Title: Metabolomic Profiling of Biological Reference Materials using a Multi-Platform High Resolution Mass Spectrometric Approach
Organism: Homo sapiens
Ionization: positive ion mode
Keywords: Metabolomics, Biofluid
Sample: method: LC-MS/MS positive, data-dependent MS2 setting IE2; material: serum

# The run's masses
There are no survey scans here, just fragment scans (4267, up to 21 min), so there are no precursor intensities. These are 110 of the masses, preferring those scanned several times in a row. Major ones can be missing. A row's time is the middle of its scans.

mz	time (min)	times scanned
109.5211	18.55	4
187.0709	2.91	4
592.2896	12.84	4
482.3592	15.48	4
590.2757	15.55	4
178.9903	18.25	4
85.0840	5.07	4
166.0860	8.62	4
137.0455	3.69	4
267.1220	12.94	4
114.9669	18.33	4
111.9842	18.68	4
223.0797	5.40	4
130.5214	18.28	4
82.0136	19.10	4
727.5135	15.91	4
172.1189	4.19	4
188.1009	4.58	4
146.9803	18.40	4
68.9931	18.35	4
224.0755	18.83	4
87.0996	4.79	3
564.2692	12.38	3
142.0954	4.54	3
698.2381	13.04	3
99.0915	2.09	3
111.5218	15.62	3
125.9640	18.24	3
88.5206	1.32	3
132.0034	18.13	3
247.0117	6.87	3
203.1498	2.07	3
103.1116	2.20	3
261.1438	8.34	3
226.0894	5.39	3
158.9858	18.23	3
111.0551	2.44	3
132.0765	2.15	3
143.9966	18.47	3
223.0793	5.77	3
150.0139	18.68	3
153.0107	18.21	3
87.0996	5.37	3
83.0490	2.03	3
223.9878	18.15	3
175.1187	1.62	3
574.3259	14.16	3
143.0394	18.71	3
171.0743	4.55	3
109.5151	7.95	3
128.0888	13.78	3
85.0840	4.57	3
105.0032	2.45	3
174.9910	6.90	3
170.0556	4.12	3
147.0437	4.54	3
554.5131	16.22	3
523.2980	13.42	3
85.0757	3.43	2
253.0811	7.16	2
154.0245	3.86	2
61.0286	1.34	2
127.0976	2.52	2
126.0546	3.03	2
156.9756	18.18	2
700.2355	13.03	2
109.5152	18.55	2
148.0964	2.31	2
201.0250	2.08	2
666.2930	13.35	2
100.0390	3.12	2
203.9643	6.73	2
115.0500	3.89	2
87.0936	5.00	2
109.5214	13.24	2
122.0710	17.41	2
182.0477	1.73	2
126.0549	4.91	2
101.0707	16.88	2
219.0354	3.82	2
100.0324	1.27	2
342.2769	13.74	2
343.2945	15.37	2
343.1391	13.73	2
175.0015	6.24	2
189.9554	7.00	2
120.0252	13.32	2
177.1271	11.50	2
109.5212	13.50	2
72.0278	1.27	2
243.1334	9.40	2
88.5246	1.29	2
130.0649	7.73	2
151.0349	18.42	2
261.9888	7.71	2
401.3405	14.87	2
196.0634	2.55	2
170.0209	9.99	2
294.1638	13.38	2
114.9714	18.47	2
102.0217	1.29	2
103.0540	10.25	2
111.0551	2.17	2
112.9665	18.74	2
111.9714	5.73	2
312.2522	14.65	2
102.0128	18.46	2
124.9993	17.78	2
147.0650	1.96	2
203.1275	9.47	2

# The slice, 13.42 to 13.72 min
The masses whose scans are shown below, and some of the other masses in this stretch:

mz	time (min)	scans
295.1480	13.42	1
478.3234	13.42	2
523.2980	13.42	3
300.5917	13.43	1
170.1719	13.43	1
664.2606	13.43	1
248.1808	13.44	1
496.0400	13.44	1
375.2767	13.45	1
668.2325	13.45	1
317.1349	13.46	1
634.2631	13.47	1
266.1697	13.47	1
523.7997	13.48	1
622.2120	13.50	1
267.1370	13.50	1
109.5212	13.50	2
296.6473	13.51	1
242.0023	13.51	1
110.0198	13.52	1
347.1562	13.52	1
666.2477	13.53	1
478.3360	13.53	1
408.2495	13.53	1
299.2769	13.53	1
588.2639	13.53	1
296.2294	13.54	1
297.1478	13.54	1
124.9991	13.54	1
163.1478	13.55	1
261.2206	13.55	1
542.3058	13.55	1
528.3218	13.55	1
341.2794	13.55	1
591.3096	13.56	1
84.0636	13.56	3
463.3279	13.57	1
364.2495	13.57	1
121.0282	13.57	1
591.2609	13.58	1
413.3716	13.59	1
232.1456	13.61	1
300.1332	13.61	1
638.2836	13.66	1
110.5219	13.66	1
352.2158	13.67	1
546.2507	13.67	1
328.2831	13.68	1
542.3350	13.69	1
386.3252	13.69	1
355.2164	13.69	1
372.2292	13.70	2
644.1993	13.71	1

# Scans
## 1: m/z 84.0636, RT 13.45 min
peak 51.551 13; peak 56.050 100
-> Ion C4H7N2+, likely [M+H]+ of C4H6N2; structure open. The selected precursor is its M+1 isotope peak.

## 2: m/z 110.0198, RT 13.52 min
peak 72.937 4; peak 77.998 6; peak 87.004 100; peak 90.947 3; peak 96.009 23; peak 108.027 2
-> Likely inorganic or metal-containing ion.

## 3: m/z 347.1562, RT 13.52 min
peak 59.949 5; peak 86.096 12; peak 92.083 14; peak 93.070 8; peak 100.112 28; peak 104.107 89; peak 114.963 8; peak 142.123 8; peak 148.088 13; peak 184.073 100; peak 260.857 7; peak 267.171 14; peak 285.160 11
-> Small ions: 142.123 C8H16NO+, 104.107 C5H14NO+, 100.112 C6H14N+, 93.070 C7H9+, 86.096 C5H12N+. Possible markers: 104.107 (choline).

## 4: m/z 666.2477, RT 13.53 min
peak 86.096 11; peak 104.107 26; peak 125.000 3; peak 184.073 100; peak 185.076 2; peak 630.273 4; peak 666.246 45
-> Small ions: 104.107 C5H14NO+, 86.096 C5H12N+. Possible markers: 104.107 (choline).

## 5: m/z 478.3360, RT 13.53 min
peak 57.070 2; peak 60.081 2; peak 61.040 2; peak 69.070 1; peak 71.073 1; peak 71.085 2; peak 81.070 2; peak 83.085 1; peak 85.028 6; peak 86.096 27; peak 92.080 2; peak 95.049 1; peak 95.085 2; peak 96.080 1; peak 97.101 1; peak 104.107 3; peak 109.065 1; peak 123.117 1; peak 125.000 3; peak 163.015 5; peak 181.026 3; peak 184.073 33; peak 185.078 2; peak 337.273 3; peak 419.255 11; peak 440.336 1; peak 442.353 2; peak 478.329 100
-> Small ions: 104.107 C5H14NO+, 95.085 C7H11+, 86.096 C5H12N+, 85.028 C4H5O2+, 81.070 C6H9+, 71.085 C5H11+, 57.070 C4H9+. Possible markers: 85.028 (the acylcarnitine marker).

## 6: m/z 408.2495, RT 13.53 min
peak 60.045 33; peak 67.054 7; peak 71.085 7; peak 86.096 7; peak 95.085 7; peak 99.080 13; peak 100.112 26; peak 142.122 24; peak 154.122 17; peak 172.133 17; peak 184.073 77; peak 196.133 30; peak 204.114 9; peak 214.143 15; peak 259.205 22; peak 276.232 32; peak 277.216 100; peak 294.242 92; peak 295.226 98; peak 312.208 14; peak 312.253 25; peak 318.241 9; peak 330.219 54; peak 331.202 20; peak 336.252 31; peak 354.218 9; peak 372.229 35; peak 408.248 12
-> Precursor loses 2 H2O to 372.229. Candidate ion formulas, none certain: C19H39NO6P+ 0.61; C21H34N3O5+ 0.23. Top candidate: [M+H]+ of C19H38NO6P. If C19H39NO6P+: peaks explained: 372.229 C19H35NO4P+, 354.218 C19H33NO3P+, 331.202 C17H32O4P+, 330.219 C17H33NO3P+, 312.253 C18H34NO3+, 295.226 C18H31O3+, 294.242 C18H32NO2+, 277.216 C18H29O2+, 276.232 C18H30NO+, 259.205 C18H27O+, 214.143 C11H20NO3+, 196.133 C11H18NO2+, 184.073 C5H15NO4P+, 172.133 C9H18NO2+, 154.122 C9H16NO+, 142.122 C8H16NO+, 100.112 C6H14N+, 99.080 C6H11O+, 95.085 C7H11+, 86.096 C5H12N+, 71.085 C5H11+, 67.054 C5H7+, 60.045 C2H6NO+.

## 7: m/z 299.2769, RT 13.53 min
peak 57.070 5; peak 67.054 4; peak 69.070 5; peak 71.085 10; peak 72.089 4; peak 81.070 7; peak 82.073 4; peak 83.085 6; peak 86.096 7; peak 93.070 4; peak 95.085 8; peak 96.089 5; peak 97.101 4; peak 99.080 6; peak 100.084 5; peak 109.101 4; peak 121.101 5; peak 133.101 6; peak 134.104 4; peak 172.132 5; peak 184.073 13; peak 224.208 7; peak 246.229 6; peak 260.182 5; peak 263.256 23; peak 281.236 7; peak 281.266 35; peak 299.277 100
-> Precursor loses H2O to 281.266, 2 H2O to 263.256. Small ions: 99.080 C6H11O+, 97.101 C7H13+, 95.085 C7H11+, 93.070 C7H9+, 86.096 C5H12N+, 83.085 C6H11+, 81.070 C6H9+, 71.085 C5H11+, 69.070 C5H9+, 67.054 C5H7+, 57.070 C4H9+.

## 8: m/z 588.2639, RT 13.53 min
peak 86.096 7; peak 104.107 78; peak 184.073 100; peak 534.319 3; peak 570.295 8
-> Small ions: 104.107 C5H14NO+, 86.096 C5H12N+. Possible markers: 104.107 (choline). Candidate ion formulas, none certain: C27H42NO13+ 0.76.

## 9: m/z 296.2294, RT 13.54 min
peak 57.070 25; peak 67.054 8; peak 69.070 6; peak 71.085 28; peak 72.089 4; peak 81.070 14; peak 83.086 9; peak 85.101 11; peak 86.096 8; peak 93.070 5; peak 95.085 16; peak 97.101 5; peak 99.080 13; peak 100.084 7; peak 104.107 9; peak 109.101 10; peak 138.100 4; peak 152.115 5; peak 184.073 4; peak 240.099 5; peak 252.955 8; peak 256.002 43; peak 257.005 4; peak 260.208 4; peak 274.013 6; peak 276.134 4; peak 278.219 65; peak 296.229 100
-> Precursor loses H2O to 278.219. Small ions: 104.107 C5H14NO+, 99.080 C6H11O+, 97.101 C7H13+, 95.085 C7H11+, 93.070 C7H9+, 86.096 C5H12N+, 85.101 C6H13+, 83.086 C6H11+, 81.070 C6H9+, 71.085 C5H11+, 69.070 C5H9+, 67.054 C5H7+, 57.070 C4H9+.

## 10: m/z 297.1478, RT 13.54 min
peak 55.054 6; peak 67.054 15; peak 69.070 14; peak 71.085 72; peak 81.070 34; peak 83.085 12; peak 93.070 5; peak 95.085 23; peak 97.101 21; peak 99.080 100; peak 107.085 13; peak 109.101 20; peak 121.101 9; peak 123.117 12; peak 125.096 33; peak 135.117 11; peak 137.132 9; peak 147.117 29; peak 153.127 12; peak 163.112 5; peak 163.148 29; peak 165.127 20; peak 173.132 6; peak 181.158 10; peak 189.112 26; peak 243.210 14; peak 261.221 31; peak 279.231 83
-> Ion formula probably C19H21O3+. The call may need more than this one scan.
Ranked candidates for C19H20O3 [M+H]+:
  Platyphyllenone, O=C(C=CCCc1ccc(O)cc1)CCc1ccc(O)cc1, p=20%
  not listed, p=80%
Assigned peaks:
  m/z 55.054 C4H7+
  m/z 67.054 C5H7+
  m/z 69.070 C5H9+
  m/z 71.085 C5H11+
  m/z 81.070 C6H9+
  m/z 83.085 C6H11+
  m/z 93.070 C7H9+
  m/z 95.085 C7H11+
  m/z 97.101 C7H13+
  m/z 99.080 C6H11O+ (C13H10O2 lost)
  m/z 107.085 C8H11+ (C11H10O3 lost)
  m/z 109.101 C8H13+ (C11H8O3 lost)
  m/z 121.101 C9H13+ (C10H8O3 lost)
  m/z 123.117 C9H15+ (C10H6O3 lost)
  m/z 125.096 C8H13O+ (C11H8O2 lost)
  m/z 135.117 C10H15+ (C9H6O3 lost)
  m/z 147.117 C11H15+ (C8H6O3 lost)
  m/z 163.112 C11H15O+ (C8H6O2 lost)
  m/z 165.127 C11H17O+ (C8H4O2 lost)
  m/z 173.132 C13H17+ (C6H4O3 lost)

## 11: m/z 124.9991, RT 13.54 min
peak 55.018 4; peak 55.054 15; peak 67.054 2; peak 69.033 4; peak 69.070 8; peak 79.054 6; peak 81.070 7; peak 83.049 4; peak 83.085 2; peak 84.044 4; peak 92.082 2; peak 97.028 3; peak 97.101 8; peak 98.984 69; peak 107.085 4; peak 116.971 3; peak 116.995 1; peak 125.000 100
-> Composition C2H6O4P+; not identified further. Possibly formed in the source.
Assigned peaks:
  m/z 98.984 H4O4P+ (C2H2 lost)
  m/z 125.000 precursor

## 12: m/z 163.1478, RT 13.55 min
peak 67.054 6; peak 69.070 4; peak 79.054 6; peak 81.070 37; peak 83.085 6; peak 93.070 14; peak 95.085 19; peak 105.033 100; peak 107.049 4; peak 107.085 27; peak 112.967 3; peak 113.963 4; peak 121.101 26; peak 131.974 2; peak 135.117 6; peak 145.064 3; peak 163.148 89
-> Composition C12H19+; not identified further.
Assigned peaks:
  m/z 67.054 C5H7+ (C7H12 lost)
  m/z 79.054 C6H7+ (C6H12 lost)
  m/z 81.070 C6H9+ (C6H10 lost)
  m/z 83.085 C6H11+ (C6H8 lost)
  m/z 93.070 C7H9+ (C5H10 lost)
  m/z 95.085 C7H11+ (C5H8 lost)
  m/z 107.085 C8H11+ (C4H8 lost)
  m/z 121.101 C9H13+ (C3H6 lost)
  m/z 135.117 C10H15+ (C2H4 lost)
  m/z 163.148 precursor

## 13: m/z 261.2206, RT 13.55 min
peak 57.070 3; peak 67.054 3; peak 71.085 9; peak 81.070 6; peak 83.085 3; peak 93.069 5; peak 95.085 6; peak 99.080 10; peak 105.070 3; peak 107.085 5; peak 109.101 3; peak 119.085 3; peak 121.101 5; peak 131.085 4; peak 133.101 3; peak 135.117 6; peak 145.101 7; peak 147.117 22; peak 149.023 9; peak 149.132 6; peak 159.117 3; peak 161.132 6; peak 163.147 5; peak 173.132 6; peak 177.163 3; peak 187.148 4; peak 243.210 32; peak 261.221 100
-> Composition C18H29O+; not identified further.
Assigned peaks:
  m/z 57.070 C4H9+
  m/z 67.054 C5H7+ (C13H22O lost)
  m/z 71.085 C5H11+ (C13H18O lost)
  m/z 81.070 C6H9+ (C12H20O lost)
  m/z 83.085 C6H11+ (C12H18O lost)
  m/z 93.069 C7H9+ (C11H20O lost)
  m/z 95.085 C7H11+ (C11H18O lost)
  m/z 99.080 C6H11O+ (C12H18 lost)
  m/z 105.070 C8H9+ (C10H20O lost)
  m/z 107.085 C8H11+ (C10H18O lost)
  m/z 109.101 C8H13+ (C10H16O lost)
  m/z 119.085 C9H11+ (C9H18O lost)
  m/z 121.101 C9H13+ (C9H16O lost)
  m/z 131.085 C10H11+ (C8H18O lost)
  m/z 133.101 C10H13+ (C8H16O lost)
  m/z 135.117 C10H15+ (C8H14O lost)
  m/z 145.101 C11H13+ (C7H16O lost)
  m/z 147.117 C11H15+ (C7H14O lost)
  m/z 149.132 C11H17+ (C7H12O lost)
  m/z 159.117 C12H15+ (C6H14O lost)
  m/z 161.132 C12H17+ (C6H12O lost)
  m/z 163.147 C12H19+ (C6H10O lost)
  m/z 173.132 C13H17+ (C5H12O lost)
  m/z 177.163 C13H21+ (C5H8O lost)
  m/z 187.148 C14H19+ (C4H10O lost)
  m/z 243.210 C18H27+ (H2O lost)
  m/z 261.221 precursor

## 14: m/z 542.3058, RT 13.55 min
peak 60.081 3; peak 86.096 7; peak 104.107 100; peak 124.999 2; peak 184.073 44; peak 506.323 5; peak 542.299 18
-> Small ions: 104.107 C5H14NO+, 86.096 C5H12N+. Possible markers: 104.107 (choline). Candidate ion formulas, none certain: C26H44N3O9+ 0.46.

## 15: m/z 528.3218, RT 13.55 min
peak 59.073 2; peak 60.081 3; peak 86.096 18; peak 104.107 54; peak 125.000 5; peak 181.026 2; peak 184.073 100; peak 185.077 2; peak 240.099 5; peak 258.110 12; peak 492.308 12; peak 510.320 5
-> Small ions: 104.107 C5H14NO+, 86.096 C5H12N+. Possible markers: 104.107 (choline).

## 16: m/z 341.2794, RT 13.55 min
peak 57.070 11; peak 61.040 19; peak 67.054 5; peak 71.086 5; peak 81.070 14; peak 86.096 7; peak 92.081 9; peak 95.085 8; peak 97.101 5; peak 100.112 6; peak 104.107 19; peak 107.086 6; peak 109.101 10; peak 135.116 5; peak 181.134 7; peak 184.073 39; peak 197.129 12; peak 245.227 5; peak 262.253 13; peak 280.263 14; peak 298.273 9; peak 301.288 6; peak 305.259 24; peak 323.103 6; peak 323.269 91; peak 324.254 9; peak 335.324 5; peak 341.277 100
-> Precursor loses H2O to 323.269, 2 H2O to 305.259. Small ions: 109.101 C8H13+, 107.086 C8H11+, 104.107 C5H14NO+, 100.112 C6H14N+, 97.101 C7H13+, 95.085 C7H11+, 86.096 C5H12N+, 81.070 C6H9+, 71.086 C5H11+, 67.054 C5H7+, 57.070 C4H9+. Possible markers: 104.107 (choline).

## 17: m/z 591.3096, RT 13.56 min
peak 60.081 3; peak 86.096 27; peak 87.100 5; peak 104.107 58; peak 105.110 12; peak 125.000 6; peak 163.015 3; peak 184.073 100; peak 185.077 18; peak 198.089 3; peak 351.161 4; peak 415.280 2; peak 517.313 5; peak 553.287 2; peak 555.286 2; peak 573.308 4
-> Small ions: 104.107 C5H14NO+, 86.096 C5H12N+. Possible markers: 104.107 (choline).

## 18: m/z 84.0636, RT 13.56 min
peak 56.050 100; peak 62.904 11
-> Ion C4H7N2+, likely [M+H]+ of C4H6N2; structure open. The selected precursor is its M+1 isotope peak.

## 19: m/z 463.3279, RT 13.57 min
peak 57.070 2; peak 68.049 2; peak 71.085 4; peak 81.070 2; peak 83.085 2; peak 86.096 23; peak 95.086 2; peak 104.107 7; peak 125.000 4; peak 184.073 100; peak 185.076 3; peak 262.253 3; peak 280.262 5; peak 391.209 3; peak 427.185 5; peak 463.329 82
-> Small ions: 104.107 C5H14NO+, 86.096 C5H12N+.

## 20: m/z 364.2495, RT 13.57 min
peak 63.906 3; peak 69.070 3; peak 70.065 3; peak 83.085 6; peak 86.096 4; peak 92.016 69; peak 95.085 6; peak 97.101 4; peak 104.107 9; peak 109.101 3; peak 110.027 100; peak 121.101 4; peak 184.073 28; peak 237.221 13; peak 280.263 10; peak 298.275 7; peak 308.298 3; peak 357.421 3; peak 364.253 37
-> Small ions: 104.107 C5H14NO+, 95.085 C7H11+, 83.085 C6H11+. Candidate ion formulas, none certain: C18H38NO4S+ 0.33.

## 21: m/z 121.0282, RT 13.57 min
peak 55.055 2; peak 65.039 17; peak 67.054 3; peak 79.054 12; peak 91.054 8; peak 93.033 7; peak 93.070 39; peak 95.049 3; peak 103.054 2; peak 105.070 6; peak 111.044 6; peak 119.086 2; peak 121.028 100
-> Composition C7H5O2+; not identified further.

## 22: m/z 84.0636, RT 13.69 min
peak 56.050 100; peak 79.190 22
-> Ion C4H7N2+, likely [M+H]+ of C4H6N2; structure open. The selected precursor is its M+1 isotope peak.

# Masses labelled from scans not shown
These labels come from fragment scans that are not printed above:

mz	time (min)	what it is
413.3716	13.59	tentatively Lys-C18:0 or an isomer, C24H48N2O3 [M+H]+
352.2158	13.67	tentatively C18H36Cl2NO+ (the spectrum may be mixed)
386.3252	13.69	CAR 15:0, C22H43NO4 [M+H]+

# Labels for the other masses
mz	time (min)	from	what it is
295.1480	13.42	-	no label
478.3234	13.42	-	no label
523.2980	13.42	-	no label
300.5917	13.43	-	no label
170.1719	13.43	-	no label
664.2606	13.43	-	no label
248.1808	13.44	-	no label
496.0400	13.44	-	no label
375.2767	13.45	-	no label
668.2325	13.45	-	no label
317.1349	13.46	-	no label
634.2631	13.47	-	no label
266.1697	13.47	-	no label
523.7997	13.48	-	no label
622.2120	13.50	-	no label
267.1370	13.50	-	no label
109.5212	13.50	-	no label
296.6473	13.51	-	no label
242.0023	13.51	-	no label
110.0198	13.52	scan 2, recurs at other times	probably an inorganic or metal-containing ion (perhaps background, or a peak's tail)
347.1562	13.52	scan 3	no label
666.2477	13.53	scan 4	no label
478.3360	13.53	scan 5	no label
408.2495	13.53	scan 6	no label
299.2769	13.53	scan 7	no label
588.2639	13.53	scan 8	no label
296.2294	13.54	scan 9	no label
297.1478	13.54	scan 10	tentatively C19H21O3+
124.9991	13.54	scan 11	probably C2H6O4P+
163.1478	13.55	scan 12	C12H19+
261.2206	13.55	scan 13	C18H29O+
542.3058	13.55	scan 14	no label
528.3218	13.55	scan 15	no label
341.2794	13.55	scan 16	no label
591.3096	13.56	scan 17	no label
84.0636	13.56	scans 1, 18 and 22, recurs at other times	perhaps an isotope peak of C4H7N2+ (perhaps background, or a peak's tail)
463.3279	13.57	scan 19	no label
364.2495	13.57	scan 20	no label
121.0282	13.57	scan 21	probably C7H5O2+
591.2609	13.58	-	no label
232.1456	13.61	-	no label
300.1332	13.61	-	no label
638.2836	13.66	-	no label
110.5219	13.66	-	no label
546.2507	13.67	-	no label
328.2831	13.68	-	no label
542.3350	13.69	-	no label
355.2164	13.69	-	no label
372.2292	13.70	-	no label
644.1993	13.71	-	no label